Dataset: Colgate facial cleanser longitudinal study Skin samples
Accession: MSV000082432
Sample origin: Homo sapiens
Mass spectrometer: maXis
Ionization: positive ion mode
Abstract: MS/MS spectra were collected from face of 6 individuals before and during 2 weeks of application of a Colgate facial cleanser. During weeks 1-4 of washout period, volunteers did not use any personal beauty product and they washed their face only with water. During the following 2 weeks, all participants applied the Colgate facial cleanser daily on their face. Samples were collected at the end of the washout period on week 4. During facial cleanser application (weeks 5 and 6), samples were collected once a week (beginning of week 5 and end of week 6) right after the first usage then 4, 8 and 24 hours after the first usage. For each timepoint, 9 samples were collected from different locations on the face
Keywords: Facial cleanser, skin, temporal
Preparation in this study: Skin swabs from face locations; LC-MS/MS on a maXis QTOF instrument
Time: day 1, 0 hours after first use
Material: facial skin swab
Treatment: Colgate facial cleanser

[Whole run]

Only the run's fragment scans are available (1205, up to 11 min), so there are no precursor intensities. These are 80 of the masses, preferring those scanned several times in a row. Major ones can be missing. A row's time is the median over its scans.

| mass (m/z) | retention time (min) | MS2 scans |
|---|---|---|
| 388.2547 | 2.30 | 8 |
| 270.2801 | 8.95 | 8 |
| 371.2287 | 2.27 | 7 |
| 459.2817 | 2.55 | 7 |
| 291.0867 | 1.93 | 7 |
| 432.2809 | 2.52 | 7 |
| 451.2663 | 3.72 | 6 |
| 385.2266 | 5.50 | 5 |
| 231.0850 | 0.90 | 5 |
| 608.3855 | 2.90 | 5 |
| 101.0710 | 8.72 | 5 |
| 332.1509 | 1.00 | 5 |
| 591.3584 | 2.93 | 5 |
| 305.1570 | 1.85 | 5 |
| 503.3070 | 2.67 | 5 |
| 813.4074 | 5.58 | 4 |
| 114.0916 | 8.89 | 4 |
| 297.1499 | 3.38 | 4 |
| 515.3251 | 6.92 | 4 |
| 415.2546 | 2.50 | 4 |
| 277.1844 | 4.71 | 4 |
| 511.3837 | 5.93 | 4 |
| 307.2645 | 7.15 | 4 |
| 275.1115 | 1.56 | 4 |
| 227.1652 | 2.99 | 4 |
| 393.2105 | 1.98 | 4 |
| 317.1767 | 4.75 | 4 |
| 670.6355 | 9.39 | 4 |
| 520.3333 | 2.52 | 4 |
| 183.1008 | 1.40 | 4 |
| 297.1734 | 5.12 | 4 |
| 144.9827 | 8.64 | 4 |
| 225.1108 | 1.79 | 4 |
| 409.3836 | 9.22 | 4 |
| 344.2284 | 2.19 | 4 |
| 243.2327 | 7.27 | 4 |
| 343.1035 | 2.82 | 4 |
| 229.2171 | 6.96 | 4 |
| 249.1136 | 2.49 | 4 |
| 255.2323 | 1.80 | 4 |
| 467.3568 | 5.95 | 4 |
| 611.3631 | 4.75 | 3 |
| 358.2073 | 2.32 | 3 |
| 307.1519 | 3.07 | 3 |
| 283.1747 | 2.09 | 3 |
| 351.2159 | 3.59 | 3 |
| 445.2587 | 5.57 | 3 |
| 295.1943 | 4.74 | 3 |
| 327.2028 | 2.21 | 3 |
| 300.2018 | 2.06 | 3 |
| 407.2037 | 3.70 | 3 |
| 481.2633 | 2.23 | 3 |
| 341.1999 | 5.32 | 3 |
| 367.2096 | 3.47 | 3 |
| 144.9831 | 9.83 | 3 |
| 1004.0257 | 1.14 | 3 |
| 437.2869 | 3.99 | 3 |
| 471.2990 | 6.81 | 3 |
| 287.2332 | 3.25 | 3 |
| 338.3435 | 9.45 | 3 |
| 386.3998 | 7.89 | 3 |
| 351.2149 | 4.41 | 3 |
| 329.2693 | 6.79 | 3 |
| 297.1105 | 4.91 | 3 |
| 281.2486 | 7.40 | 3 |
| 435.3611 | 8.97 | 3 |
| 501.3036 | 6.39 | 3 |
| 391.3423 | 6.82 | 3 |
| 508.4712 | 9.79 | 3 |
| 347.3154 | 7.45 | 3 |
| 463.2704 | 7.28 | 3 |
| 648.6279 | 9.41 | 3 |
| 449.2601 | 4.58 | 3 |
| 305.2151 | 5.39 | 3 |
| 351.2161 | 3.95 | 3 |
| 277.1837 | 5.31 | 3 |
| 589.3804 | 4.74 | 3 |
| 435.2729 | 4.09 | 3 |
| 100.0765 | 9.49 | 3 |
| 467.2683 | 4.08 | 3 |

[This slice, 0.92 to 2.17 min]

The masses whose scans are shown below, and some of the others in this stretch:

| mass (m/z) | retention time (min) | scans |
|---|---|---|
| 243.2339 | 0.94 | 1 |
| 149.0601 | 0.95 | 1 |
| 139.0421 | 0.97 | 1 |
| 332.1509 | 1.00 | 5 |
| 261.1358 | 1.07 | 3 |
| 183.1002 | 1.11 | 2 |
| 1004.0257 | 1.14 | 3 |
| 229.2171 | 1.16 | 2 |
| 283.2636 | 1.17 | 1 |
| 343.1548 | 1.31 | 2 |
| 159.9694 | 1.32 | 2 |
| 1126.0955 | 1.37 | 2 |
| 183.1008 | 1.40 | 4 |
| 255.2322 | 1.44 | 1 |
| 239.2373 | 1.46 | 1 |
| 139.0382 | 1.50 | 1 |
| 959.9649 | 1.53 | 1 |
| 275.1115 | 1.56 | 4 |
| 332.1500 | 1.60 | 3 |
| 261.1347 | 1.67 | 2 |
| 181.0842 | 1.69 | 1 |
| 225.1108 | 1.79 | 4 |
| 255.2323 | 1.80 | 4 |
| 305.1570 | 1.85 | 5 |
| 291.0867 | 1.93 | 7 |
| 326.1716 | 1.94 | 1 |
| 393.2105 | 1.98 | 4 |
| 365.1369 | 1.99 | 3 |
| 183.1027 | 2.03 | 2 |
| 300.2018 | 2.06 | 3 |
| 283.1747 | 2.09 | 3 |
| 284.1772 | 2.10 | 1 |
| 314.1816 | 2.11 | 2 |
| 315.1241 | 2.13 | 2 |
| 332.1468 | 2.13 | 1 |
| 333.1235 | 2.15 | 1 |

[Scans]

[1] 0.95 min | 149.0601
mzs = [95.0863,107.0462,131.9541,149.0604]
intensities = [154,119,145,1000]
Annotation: Ion formula probably C9H9O2+.

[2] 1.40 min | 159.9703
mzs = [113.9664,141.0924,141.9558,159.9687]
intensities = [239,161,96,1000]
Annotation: Likely inorganic or metal-containing ion.

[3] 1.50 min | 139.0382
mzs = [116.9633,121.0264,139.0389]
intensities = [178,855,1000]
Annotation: Ion formula probably C7H7O3+. Possibly formed in the source.

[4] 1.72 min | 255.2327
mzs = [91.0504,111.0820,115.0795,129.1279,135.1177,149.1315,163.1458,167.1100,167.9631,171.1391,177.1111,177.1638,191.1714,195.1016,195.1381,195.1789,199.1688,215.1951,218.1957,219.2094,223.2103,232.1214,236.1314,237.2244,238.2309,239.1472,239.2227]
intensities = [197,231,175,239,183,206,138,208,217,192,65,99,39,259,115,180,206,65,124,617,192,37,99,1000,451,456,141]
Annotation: C16H31O2+; most likely C16H30O2 as [M+H]+. No structure assigned.

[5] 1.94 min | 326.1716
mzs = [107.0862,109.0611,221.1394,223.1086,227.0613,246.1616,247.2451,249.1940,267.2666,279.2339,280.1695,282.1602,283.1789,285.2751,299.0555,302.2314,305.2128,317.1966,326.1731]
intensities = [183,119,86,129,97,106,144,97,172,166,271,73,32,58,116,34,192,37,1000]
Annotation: Ion formula probably C20H24NO3+. A better scan would help confirm this.

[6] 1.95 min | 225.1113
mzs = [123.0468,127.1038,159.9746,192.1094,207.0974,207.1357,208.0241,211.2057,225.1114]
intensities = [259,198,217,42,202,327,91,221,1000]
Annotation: Ion formula probably C12H17O4+.

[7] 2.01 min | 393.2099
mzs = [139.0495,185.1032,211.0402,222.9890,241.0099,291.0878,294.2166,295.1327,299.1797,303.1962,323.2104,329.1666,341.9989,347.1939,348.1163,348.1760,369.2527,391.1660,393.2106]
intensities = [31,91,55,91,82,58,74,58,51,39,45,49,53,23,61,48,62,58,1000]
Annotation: Ion formula probably C16H34NaO9+. Another ion of the same compound would help confirm this.

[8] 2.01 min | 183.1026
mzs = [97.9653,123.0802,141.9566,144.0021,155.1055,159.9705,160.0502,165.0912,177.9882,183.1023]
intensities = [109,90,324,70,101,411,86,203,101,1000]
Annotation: Ion formula probably C10H15O3+.

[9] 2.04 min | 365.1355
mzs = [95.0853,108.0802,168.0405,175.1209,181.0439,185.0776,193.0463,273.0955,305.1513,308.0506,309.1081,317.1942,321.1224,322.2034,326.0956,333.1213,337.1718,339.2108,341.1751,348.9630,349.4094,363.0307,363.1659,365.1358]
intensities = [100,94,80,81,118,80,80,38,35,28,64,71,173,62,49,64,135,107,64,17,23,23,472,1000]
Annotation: Ion formula probably C20H22NaO5+. Another ion of the same compound would help confirm this.

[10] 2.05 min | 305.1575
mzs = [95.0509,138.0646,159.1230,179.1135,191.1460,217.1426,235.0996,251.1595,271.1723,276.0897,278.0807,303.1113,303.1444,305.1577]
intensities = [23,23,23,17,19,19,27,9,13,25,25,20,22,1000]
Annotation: Composition C12H26NaO7+; not identified further. Another ion of the same compound would help confirm this.

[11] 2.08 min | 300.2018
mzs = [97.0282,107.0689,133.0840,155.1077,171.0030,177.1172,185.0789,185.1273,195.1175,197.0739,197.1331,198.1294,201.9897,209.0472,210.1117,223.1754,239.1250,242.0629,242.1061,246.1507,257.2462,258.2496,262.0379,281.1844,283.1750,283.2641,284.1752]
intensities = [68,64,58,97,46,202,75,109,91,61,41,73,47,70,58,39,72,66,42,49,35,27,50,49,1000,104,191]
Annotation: Ion formula probably C12H30NO7+. Another ion of the same compound would help confirm this.
Annotated peaks:
- 283.1750 C12H27O7+
- 155.1077 C9H15O2+
- 107.0689 C4H11O3+
- 97.0282 C5H5O2+

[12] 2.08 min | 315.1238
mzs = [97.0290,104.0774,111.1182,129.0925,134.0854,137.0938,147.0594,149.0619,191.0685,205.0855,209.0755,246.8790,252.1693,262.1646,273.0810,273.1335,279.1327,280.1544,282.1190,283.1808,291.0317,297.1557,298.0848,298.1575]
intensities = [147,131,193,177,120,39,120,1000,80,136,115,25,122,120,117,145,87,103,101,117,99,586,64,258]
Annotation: Ion formula probably C18H19O5+. A better scan would help confirm this. Much of the strong signal is not assigned to this ion.

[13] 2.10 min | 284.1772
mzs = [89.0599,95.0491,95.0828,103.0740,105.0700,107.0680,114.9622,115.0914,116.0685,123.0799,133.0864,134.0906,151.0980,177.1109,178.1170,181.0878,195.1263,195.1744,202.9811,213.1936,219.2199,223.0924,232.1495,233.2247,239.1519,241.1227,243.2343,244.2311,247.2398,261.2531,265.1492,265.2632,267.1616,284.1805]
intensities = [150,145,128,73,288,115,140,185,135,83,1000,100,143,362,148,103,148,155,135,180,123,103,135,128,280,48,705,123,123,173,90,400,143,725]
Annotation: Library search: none. Formula: undetermined. Small ions: 105.0700 C8H9+.

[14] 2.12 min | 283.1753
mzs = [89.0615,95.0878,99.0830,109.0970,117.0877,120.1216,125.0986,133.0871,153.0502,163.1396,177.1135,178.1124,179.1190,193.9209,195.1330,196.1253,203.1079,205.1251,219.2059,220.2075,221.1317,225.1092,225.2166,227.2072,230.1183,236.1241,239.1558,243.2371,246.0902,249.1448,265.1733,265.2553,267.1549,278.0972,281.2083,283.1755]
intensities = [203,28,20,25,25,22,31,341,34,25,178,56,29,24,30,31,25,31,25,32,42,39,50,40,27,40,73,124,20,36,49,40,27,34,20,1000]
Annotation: [M+H]+ of C12H26O7; best candidate, uncertain: Hexaethylene glycol, OCCOCCOCCOCCOCCOCCO.

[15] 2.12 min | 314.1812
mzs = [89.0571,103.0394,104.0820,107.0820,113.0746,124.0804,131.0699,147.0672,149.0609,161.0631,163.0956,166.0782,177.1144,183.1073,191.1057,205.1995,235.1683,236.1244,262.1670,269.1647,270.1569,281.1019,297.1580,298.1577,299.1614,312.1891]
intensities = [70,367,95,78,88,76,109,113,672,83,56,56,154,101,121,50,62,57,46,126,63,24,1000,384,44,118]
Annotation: Composition C12H28NO8+; not identified further. A better scan would help confirm this.

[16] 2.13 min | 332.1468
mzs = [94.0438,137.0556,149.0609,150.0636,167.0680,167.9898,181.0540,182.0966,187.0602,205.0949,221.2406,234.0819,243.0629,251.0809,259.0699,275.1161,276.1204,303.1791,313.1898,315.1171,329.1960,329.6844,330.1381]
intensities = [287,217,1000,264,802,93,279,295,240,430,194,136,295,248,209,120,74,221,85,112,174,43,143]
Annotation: Ion formula probably C18H22NO5+. A better scan would help confirm this.

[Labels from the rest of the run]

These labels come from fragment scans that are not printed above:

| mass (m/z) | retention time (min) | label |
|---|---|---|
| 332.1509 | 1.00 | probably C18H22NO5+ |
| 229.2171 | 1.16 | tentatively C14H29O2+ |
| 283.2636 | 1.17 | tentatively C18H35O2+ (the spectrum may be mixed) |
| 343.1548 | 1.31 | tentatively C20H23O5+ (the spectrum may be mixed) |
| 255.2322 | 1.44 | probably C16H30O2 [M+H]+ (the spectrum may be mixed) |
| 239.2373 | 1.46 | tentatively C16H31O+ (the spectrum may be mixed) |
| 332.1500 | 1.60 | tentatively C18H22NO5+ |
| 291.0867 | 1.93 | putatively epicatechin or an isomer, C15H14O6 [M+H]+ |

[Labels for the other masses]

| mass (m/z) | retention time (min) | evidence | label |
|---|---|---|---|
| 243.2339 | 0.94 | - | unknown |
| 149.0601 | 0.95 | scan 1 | tentatively C9H9O2+ |
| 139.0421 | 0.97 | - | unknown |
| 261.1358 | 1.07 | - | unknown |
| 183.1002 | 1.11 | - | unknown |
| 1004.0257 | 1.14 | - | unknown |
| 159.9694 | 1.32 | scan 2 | probably an inorganic or metal-containing ion |
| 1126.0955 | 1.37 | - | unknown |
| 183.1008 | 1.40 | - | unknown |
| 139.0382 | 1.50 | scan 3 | tentatively C7H7O3+ |
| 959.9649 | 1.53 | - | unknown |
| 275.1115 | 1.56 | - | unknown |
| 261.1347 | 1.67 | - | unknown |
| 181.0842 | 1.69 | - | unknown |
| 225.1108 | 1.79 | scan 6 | tentatively C12H17O4+ |
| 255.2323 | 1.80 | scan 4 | probably C16H30O2 [M+H]+ |
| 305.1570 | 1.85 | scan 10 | probably C12H26NaO7+ |
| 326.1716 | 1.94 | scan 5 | tentatively C20H24NO3+ |
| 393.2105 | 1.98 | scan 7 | tentatively C16H34NaO9+ |
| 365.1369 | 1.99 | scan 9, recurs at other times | tentatively C20H22NaO5+ (perhaps background, or a peak's tail) |
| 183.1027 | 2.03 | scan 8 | tentatively C10H15O3+ |
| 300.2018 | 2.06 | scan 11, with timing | probably [M+NH4]+ of the molecule that gives 283.1747 (tentatively Hexaethylene glycol), usually a lab contaminant |
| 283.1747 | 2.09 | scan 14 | tentatively Hexaethylene glycol, C12H26O7 [M+H]+, usually a lab contaminant |
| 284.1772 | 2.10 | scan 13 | unknown |
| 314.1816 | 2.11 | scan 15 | probably C12H28NO8+ |
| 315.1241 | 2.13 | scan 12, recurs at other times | tentatively C18H19O5+ (the spectrum may be mixed) (perhaps background, or a peak's tail) |
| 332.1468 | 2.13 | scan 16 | tentatively C18H22NO5+ |
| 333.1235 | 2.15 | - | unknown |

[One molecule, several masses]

- At 2.09 min, 2 masses probably come from one molecule, tentatively Hexaethylene glycol (C12H26O7), usually a lab contaminant: 283.1747 [M+H]+ and 300.2018 [M+NH4]+.